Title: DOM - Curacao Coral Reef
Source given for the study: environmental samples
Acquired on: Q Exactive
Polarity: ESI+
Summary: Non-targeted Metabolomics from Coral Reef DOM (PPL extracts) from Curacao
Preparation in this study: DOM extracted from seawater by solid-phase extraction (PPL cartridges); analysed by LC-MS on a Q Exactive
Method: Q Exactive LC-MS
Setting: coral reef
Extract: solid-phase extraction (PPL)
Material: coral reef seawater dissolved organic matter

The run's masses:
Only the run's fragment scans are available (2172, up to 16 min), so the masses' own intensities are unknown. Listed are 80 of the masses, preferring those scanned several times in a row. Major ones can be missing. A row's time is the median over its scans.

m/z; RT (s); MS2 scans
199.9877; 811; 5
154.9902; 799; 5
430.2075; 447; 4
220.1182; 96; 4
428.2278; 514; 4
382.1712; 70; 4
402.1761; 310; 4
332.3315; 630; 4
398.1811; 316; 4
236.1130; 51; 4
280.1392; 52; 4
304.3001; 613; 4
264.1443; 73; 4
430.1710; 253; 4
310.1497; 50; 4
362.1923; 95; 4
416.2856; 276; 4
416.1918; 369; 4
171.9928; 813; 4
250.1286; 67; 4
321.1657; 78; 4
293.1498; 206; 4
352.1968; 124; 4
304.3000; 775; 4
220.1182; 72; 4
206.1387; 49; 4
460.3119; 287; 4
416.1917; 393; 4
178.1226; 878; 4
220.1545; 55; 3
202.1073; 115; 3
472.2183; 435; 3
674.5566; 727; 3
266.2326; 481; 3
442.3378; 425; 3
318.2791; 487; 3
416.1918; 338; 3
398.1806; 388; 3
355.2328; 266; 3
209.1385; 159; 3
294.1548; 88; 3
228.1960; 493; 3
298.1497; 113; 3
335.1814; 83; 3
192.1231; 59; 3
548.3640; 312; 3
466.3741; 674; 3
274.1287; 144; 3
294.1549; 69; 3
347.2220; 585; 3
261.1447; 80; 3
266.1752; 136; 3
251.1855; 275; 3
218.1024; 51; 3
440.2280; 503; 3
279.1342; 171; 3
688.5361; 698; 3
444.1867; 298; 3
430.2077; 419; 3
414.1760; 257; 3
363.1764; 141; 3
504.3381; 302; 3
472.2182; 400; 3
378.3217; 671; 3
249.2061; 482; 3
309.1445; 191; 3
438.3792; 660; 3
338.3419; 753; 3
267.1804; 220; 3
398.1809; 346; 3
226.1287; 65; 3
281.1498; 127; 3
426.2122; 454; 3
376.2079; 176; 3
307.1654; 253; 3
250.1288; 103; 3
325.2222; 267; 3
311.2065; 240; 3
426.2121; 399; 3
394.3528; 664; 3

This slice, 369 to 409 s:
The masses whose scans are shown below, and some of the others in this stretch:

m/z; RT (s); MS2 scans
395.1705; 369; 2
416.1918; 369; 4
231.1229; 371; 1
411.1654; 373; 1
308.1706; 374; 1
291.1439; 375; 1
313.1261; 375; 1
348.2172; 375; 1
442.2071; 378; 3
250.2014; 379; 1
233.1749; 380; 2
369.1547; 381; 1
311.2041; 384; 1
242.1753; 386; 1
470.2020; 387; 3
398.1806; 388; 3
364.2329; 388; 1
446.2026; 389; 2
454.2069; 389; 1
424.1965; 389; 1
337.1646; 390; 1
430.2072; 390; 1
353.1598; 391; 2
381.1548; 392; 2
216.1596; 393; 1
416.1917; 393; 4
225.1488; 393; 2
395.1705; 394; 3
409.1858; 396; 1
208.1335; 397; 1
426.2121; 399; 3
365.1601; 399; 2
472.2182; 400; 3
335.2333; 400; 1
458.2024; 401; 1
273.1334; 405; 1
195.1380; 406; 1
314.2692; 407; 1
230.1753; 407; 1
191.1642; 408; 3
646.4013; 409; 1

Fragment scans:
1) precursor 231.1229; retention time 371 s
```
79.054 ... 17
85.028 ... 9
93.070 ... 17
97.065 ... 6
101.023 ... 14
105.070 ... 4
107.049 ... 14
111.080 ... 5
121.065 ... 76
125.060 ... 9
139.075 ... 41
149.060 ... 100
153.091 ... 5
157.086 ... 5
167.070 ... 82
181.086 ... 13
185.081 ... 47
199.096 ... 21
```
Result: C11H19O5+; most likely C11H18O5 as [M+H]+. No structure assigned. A better scan would help confirm this.
Fragment ions:
- 199.096: C10H15O4+
- 185.081: C9H13O4+
- 181.086: C10H13O3+
- 167.070: C9H11O3+
- 157.086: C8H13O3+
- 153.091: C9H13O2+
- 149.060: C9H9O2+
- 139.075: C8H11O2+
- 125.060: C7H9O2+
- 121.065: C8H9O+
- 111.080: C7H11O+
- 107.049: C7H7O+
- 105.070: C8H9+
- 101.023: C4H5O3+
- 97.065: C6H9O+
- 93.070: C7H9+
- 85.028: C4H5O2+
- 79.054: C6H7+

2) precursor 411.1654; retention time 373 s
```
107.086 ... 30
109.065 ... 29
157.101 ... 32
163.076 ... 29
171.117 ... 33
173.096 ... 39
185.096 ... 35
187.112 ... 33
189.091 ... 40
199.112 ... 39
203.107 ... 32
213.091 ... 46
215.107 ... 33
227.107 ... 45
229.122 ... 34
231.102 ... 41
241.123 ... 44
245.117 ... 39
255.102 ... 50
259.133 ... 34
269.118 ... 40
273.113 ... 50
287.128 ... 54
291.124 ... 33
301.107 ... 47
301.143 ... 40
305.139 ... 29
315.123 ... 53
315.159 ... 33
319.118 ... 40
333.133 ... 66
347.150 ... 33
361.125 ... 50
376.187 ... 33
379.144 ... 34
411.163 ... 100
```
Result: C20H27O9+; most likely C20H26O9 as [M+H]+. No structure assigned.
Fragment ions:
- 411.163: precursor
- 333.133: C18H21O6+
- 319.118: C17H19O6+
- 315.159: C19H23O4+
- 315.123: C18H19O5+
- 305.139: C17H21O5+
- 301.143: C18H21O4+
- 301.107: C17H17O5+
- 291.124: C16H19O5+
- 287.128: C17H19O4+
- 273.113: C16H17O4+
- 269.118: C17H17O3+
- 259.133: C16H19O3+
- 245.117: C15H17O3+
- 241.123: C16H17O2+
- 231.102: C14H15O3+
- 229.122: C15H17O2+
- 227.107: C15H15O2+
- 215.107: C14H15O2+
- 213.091: C14H13O2+
- 203.107: C13H15O2+
- 199.112: C14H15O+
- 189.091: C12H13O2+
- 187.112: C13H15O+
- 185.096: C13H13O+
- 173.096: C12H13O+
- 171.117: C13H15+
- 163.076: C10H11O2+
- 157.101: C12H13+
- 109.065: C7H9O+
- 107.086: C8H11+

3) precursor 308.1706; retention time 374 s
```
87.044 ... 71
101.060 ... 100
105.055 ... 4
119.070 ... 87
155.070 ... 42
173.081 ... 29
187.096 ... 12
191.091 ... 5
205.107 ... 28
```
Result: [M+NH4]+ of C13H22O7; best candidate, uncertain: COC(=O)CC(C)OC(=O)CC(C)OC(=O)CC(C)O.
Structure candidates for C13H22O7 [M+NH4]+, most likely first:
- COC(=O)CC(C)OC(=O)CC(C)OC(=O)CC(C)O (0.51)
- other (0.49)
Fragment ions:
- 205.107: C9H17O5+
- 191.091: C8H15O5+
- 187.096: C9H15O4+
- 173.081: C8H13O4+
- 155.070: C8H11O3+
- 119.070: C5H11O3+
- 105.055: C4H9O3+
- 101.060: C5H9O2+
- 87.044: C4H7O2+

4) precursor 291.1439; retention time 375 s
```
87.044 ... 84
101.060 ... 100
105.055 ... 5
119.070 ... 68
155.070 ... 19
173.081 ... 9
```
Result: Elutes with scan 3, and together they fit one molecule, C13H22O7, as [M+NH4]+ there and [M+H]+ here. The ion is then C13H23O7+.
Fragment ions:
- 173.081: C8H13O4+
- 155.070: C8H11O3+
- 119.070: C5H11O3+
- 105.055: C4H9O3+
- 101.060: C5H9O2+
- 87.044: C4H7O2+

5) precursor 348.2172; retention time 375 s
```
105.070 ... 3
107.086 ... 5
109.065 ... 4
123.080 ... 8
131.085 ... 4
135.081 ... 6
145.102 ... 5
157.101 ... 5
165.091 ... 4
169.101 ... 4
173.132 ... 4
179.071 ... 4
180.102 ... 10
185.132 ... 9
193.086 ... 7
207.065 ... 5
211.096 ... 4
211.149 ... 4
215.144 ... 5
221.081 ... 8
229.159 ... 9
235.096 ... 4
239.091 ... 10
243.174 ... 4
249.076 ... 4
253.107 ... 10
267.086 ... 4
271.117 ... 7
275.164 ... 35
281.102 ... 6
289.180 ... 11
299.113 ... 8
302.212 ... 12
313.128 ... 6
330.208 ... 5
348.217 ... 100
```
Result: Ion formula C20H30NO4+; adduct and structure open.
Fragment ions:
- 348.217: precursor
- 302.212: C19H28NO2+
- 289.180: C18H25O3+
- 275.164: C17H23O3+
- 243.174: C17H23O+
- 235.096: C13H15O4+
- 229.159: C16H21O+
- 221.081: C12H13O4+
- 215.144: C15H19O+
- 211.149: C16H19+
- 211.096: C11H15O4+
- 207.065: C11H11O4+
- 193.086: C11H13O3+
- 185.132: C14H17+
- 180.102: C10H14NO2+
- 179.071: C10H11O3+
- 173.132: C13H17+
- 169.101: C13H13+
- 165.091: C10H13O2+
- 157.101: C12H13+
- 145.102: C11H13+
- 135.081: C9H11O+
- 131.085: C10H11+
- 123.080: C8H11O+
- 109.065: C7H9O+
- 107.086: C8H11+
- 105.070: C8H9+

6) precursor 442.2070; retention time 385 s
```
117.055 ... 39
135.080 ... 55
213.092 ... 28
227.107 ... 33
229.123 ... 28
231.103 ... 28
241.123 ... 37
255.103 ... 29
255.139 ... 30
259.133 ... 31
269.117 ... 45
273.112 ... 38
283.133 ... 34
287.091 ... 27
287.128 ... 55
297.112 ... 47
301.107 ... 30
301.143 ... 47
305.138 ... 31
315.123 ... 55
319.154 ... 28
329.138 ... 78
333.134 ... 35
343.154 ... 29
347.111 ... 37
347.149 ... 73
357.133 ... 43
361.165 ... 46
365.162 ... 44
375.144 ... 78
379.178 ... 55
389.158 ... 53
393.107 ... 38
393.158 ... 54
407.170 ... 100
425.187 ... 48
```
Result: C21H32NO9+; most likely C21H28O9 as [M+NH4]+. No structure assigned.
Fragment ions:
- 407.170: C21H27O8+
- 375.144: C20H23O7+
- 361.165: C20H25O6+
- 357.133: C20H21O6+
- 347.149: C19H23O6+
- 343.154: C20H23O5+
- 333.134: C18H21O6+
- 329.138: C19H21O5+
- 319.154: C18H23O5+
- 315.123: C18H19O5+
- 305.138: C17H21O5+
- 301.143: C18H21O4+
- 297.112: C18H17O4+
- 283.133: C18H19O3+
- 259.133: C16H19O3+
- 241.123: C16H17O2+
- 229.123: C15H17O2+
- 227.107: C15H15O2+
- 213.092: C14H13O2+
- 135.080: C9H11O+
- 117.055: C5H9O3+

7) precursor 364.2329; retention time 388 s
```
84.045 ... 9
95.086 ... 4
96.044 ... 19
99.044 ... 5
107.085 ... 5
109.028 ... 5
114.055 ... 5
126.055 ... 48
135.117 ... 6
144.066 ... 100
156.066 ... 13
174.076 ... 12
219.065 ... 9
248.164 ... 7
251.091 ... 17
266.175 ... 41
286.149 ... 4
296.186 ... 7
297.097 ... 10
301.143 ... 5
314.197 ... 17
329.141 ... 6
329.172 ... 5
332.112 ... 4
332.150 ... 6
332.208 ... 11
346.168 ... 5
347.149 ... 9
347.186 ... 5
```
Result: C17H34NO7+; most likely C17H33NO7 as [M+H]+. No structure assigned. Likely class: Organooxygen compounds.
Fragment ions:
- 314.197: C16H28NO5+
- 296.186: C16H26NO4+
- 266.175: C15H24NO3+
- 248.164: C15H22NO2+
- 174.076: C7H12NO4+
- 156.066: C7H10NO3+
- 144.066: C6H10NO3+
- 135.117: C10H15+
- 126.055: C6H8NO2+
- 114.055: C5H8NO2+
- 109.028: C6H5O2+
- 107.085: C8H11+
- 99.044: C5H7O2+
- 96.044: C5H6NO+
- 95.086: C7H11+
- 84.045: C4H6NO+

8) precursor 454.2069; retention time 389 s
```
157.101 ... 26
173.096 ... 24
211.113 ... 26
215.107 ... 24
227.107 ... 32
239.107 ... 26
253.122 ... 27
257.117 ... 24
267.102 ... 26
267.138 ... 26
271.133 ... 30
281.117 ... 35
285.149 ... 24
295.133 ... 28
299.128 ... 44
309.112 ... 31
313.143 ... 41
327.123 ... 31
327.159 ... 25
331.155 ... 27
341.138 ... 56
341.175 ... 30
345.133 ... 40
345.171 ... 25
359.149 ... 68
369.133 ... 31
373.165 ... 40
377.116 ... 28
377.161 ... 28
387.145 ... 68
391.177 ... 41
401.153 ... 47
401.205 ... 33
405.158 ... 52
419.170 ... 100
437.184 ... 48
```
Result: Ion formula C22H32NO9+; adduct and structure open.
Fragment ions:
- 419.170: C22H27O8+
- 401.205: C19H31NO8+•
- 373.165: C21H25O6+
- 369.133: C21H21O6+
- 359.149: C20H23O6+
- 345.171: C20H25O5+
- 345.133: C19H21O6+
- 341.175: C21H25O4+
- 341.138: C20H21O5+
- 331.155: C19H23O5+
- 327.159: C20H23O4+
- 327.123: C19H19O5+
- 313.143: C19H21O4+
- 309.112: C19H17O4+
- 295.133: C19H19O3+
- 285.149: C18H21O3+
- 271.133: C17H19O3+
- 257.117: C16H17O3+
- 239.107: C16H15O2+
- 227.107: C15H15O2+
- 215.107: C14H15O2+
- 173.096: C12H13O+
- 157.101: C12H13+

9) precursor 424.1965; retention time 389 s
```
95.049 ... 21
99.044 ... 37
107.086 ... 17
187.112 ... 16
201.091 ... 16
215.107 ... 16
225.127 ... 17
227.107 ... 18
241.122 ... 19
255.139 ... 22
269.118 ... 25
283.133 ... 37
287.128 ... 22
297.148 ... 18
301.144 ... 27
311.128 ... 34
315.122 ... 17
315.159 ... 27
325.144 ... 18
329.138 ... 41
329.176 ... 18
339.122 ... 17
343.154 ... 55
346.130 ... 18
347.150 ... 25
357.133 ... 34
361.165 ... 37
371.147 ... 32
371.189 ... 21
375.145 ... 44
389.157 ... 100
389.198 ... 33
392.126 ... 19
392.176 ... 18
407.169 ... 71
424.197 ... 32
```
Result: C21H30NO8+; most likely C21H26O8 as [M+NH4]+. No structure assigned.
Fragment ions:
- 424.197: precursor
- 407.169: C21H27O8+
- 375.145: C20H23O7+
- 361.165: C20H25O6+
- 357.133: C20H21O6+
- 343.154: C20H23O5+
- 339.122: C20H19O5+
- 329.176: C20H25O4+
- 329.138: C19H21O5+
- 325.144: C20H21O4+
- 315.159: C19H23O4+
- 315.122: C18H19O5+
- 311.128: C19H19O4+
- 301.144: C18H21O4+
- 297.148: C19H21O3+
- 287.128: C17H19O4+
- 283.133: C18H19O3+
- 255.139: C17H19O2+
- 241.122: C16H17O2+
- 227.107: C15H15O2+
- 225.127: C16H17O+
- 215.107: C14H15O2+
- 201.091: C13H13O2+
- 187.112: C13H15O+
- 107.086: C8H11+
- 99.044: C5H7O2+
- 95.049: C6H7O+

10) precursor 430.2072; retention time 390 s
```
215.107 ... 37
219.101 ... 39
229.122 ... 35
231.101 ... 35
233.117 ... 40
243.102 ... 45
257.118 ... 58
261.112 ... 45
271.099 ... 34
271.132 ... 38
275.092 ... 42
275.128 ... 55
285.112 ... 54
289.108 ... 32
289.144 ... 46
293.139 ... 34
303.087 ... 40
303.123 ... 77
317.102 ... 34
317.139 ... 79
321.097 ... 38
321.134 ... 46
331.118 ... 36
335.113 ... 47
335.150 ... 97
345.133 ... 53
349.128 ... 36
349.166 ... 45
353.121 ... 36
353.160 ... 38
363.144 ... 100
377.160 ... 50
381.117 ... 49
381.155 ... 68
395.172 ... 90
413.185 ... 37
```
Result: C20H32NO9+; most likely C20H28O9 as [M+NH4]+. No structure assigned.
Fragment ions:
- 377.160: C20H25O7+
- 363.144: C19H23O7+
- 353.160: C18H25O7+
- 349.128: C18H21O7+
- 345.133: C19H21O6+
- 335.150: C18H23O6+
- 335.113: C17H19O7+
- 331.118: C18H19O6+
- 321.134: C17H21O6+
- 317.139: C18H21O5+
- 317.102: C17H17O6+
- 303.123: C17H19O5+
- 293.139: C16H21O5+
- 289.144: C17H21O4+
- 285.112: C17H17O4+
- 271.132: C17H19O3+
- 233.117: C14H17O3+
- 231.101: C14H15O3+
- 229.122: C15H17O2+
- 219.101: C13H15O3+
- 215.107: C14H15O2+

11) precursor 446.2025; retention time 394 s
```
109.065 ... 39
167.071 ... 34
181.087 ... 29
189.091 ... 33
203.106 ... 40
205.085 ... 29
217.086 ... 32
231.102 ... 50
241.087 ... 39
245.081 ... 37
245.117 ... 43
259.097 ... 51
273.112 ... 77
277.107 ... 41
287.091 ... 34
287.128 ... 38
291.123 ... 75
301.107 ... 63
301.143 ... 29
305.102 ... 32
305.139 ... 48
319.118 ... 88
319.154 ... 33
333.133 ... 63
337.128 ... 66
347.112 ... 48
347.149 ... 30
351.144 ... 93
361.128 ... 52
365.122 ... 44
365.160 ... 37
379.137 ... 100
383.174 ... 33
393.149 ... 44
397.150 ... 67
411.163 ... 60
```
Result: C20H32NO10+; most likely C20H28O10 as [M+NH4]+. No structure assigned.
Fragment ions:
- 397.150: C19H25O9+
- 365.160: C19H25O7+
- 361.128: C19H21O7+
- 351.144: C18H23O7+
- 347.149: C19H23O6+
- 347.112: C18H19O7+
- 337.128: C17H21O7+
- 333.133: C18H21O6+
- 319.154: C18H23O5+
- 319.118: C17H19O6+
- 305.139: C17H21O5+
- 301.143: C18H21O4+
- 301.107: C17H17O5+
- 287.128: C17H19O4+
- 245.117: C15H17O3+
- 245.081: C14H13O4+
- 231.102: C14H15O3+
- 217.086: C13H13O3+
- 205.085: C12H13O3+
- 203.106: C13H15O2+
- 189.091: C12H13O2+
- 181.087: C10H13O3+
- 109.065: C7H9O+

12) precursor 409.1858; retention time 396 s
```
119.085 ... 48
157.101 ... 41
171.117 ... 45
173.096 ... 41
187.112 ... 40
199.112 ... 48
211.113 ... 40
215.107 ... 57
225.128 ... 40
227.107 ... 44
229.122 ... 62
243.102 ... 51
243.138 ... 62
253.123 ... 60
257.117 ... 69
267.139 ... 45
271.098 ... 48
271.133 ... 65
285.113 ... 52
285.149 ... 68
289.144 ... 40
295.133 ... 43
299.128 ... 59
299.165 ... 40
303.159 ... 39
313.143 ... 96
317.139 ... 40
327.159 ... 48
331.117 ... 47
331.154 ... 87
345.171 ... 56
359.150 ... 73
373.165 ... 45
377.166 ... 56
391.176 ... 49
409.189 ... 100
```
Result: C21H29O8+; most likely C21H28O8 as [M+H]+. No structure assigned.
Fragment ions:
- 409.189: precursor
- 391.176: C21H27O7+
- 373.165: C21H25O6+
- 359.150: C20H23O6+
- 331.154: C19H23O5+
- 331.117: C18H19O6+
- 327.159: C20H23O4+
- 317.139: C18H21O5+
- 313.143: C19H21O4+
- 303.159: C18H23O4+
- 299.165: C19H23O3+
- 299.128: C18H19O4+
- 295.133: C19H19O3+
- 289.144: C17H21O4+
- 285.149: C18H21O3+
- 271.133: C17H19O3+
- 257.117: C16H17O3+
- 243.138: C16H19O2+
- 243.102: C15H15O3+
- 229.122: C15H17O2+
- 227.107: C15H15O2+
- 225.128: C16H17O+
- 215.107: C14H15O2+
- 211.113: C15H15O+
- 199.112: C14H15O+
- 187.112: C13H15O+
- 173.096: C12H13O+
- 171.117: C13H15+
- 157.101: C12H13+
- 119.085: C9H11+

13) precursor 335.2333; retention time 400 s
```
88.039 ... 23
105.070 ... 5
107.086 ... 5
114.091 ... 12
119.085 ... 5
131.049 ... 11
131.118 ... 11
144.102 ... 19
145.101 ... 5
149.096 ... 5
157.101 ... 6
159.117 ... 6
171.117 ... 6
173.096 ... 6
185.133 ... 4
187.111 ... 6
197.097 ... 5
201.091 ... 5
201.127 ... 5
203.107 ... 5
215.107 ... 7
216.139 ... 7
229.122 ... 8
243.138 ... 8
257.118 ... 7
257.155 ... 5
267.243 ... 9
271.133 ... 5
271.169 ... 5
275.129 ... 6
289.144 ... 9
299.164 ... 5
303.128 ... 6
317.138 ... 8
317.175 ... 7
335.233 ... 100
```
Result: Tentative formulas, best first: C19H31N2O3+, score 0.41. Fragments with one fitting formula: 171.117 C13H15+, 159.117 C12H15+, 157.101 C12H13+, 149.096 C10H13O+, 145.101 C11H13+, 144.102 C7H14NO2+, 131.118 C6H15N2O+, 119.085 C9H11+, 114.091 C6H12NO+, 107.086 C8H11+, 105.070 C8H9+, 88.039 C3H6NO2+.

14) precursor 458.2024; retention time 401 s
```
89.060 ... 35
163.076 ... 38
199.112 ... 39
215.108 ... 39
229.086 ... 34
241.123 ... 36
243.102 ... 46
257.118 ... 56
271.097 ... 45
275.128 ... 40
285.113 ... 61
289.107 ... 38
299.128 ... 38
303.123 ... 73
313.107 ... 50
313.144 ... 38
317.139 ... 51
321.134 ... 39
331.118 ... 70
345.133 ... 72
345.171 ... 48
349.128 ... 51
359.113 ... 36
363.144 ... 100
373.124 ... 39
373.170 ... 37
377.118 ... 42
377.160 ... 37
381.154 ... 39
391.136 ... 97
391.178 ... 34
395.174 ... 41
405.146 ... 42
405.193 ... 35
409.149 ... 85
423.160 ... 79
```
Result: C21H32NO10+; most likely C21H28O10 as [M+NH4]+. No structure assigned.
Fragment ions:
- 409.149: C20H25O9+
- 381.154: C19H25O8+
- 377.160: C20H25O7+
- 363.144: C19H23O7+
- 359.113: C19H19O7+
- 349.128: C18H21O7+
- 345.133: C19H21O6+
- 331.118: C18H19O6+
- 321.134: C17H21O6+
- 313.144: C19H21O4+
- 313.107: C18H17O5+
- 299.128: C18H19O4+
- 275.128: C16H19O4+
- 243.102: C15H15O3+
- 241.123: C16H17O2+
- 229.086: C14H13O3+
- 199.112: C14H15O+
- 163.076: C10H11O2+
- 89.060: C4H9O2+

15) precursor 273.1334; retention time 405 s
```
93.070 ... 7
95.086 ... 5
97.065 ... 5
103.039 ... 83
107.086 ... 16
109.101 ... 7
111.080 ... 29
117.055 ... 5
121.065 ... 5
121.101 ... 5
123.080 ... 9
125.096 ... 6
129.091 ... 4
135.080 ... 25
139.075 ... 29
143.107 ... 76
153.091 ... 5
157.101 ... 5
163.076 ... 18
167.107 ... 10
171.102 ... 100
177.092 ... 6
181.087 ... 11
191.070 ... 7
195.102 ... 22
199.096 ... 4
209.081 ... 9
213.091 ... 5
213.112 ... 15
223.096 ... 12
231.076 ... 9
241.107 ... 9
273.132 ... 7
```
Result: Ion formula C13H21O6+; adduct and structure open.
Fragment ions:
- 273.132: precursor
- 241.107: C12H17O5+
- 223.096: C12H15O4+
- 213.112: C11H17O4+
- 209.081: C11H13O4+
- 199.096: C10H15O4+
- 195.102: C11H15O3+
- 191.070: C11H11O3+
- 181.087: C10H13O3+
- 177.092: C11H13O2+
- 171.102: C9H15O3+
- 167.107: C10H15O2+
- 163.076: C10H11O2+
- 157.101: C12H13+
- 153.091: C9H13O2+
- 143.107: C8H15O2+
- 139.075: C8H11O2+
- 135.080: C9H11O+
- 129.091: C7H13O2+
- 125.096: C8H13O+
- 123.080: C8H11O+
- 121.101: C9H13+
- 121.065: C8H9O+
- 117.055: C5H9O3+
- 111.080: C7H11O+
- 109.101: C8H13+
- 107.086: C8H11+
- 103.039: C4H7O3+
- 97.065: C6H9O+
- 95.086: C7H11+
- 93.070: C7H9+

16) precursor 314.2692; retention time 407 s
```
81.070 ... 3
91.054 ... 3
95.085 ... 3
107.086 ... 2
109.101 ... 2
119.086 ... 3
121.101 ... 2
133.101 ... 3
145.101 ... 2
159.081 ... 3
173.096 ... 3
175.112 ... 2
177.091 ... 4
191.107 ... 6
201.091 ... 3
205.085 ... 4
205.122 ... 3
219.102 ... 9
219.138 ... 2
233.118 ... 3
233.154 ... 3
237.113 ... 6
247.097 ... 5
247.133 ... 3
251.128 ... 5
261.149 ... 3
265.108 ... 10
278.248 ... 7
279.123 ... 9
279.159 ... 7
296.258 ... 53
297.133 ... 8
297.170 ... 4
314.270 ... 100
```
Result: C18H36NO3+; most likely C18H35NO3 as [M+H]+. No structure assigned.
Fragment ions:
- 314.270: precursor
- 296.258: C18H34NO2+
- 278.248: C18H32NO+
- 145.101: C11H13+
- 133.101: C10H13+
- 121.101: C9H13+
- 119.086: C9H11+
- 109.101: C8H13+
- 107.086: C8H11+
- 95.085: C7H11+
- 91.054: C7H7+
- 81.070: C6H9+

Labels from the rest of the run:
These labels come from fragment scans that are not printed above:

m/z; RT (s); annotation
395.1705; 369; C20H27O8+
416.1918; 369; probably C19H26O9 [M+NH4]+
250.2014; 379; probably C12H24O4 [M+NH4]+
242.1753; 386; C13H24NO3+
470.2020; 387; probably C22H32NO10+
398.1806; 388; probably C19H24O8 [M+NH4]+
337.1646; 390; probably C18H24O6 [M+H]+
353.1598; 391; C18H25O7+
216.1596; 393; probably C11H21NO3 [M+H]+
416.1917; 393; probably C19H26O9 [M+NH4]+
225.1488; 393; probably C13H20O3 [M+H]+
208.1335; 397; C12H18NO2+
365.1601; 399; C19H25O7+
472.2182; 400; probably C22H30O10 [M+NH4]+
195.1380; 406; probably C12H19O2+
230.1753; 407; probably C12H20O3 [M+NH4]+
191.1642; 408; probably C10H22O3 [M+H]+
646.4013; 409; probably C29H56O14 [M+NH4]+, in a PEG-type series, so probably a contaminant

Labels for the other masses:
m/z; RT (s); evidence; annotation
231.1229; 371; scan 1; probably C11H18O5 [M+H]+
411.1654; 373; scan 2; probably C20H26O9 [M+H]+
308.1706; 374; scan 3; tentatively COC(=O)CC(C)OC(=O)CC(C)OC(=O)CC(C)O, C13H22O7 [M+NH4]+
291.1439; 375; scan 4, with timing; probably [M+H]+ of the molecule that gives 308.1706 (tentatively COC(=O)CC(C)OC(=O)CC(C)OC(=O)CC(C)O)
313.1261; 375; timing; probably [M+Na]+ of the molecule that gives 308.1706 (tentatively COC(=O)CC(C)OC(=O)CC(C)OC(=O)CC(C)O)
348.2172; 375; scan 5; C20H30NO4+
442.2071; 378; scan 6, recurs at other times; probably C21H28O9 [M+NH4]+ (perhaps background, or a peak's tail)
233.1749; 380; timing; probably [M+H]+ of the molecule that gives 250.2014 (C12H24O4)
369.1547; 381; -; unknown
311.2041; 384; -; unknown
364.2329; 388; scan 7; probably C17H33NO7 [M+H]+
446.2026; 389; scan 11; probably C20H28O10 [M+NH4]+
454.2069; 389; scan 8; C22H32NO9+
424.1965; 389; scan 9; probably C21H26O8 [M+NH4]+
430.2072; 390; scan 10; probably C20H28O9 [M+NH4]+
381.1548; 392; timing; probably [M+H]+ of the molecule that gives 398.1806 (C19H24O8)
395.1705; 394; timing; probably [M+H-H2O]+ of the molecule that gives 430.2072 (C20H28O9)
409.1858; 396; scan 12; probably C21H28O8 [M+H]+
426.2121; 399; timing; probably [M+NH4]+ of the molecule that gives 409.1858 (C21H28O8)
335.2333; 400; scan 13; unknown
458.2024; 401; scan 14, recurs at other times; probably C21H28O10 [M+NH4]+ (perhaps background, or a peak's tail)
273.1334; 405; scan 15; C13H21O6+
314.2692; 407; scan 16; probably C18H35NO3 [M+H]+

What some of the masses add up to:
- At 374 s, 3 masses probably come from one molecule, tentatively COC(=O)CC(C)OC(=O)CC(C)OC(=O)CC(C)O (C13H22O7): 308.1706 [M+NH4]+, 291.1439 [M+H]+ and 313.1261 [M+Na]+.
- At 379 s, 2 masses probably come from one molecule, C12H24O4: 250.2014 [M+NH4]+ and 233.1749 [M+H]+.
- At 388 s, 2 masses probably come from one molecule, C19H24O8: 398.1806 [M+NH4]+ and 381.1548 [M+H]+.
- At 390 s, 2 masses probably come from one molecule, C20H28O9: 430.2072 [M+NH4]+ and 395.1705 [M+H-H2O]+.
- At 396 s, 2 masses probably come from one molecule, C21H28O8: 409.1858 [M+H]+ and 426.2121 [M+NH4]+.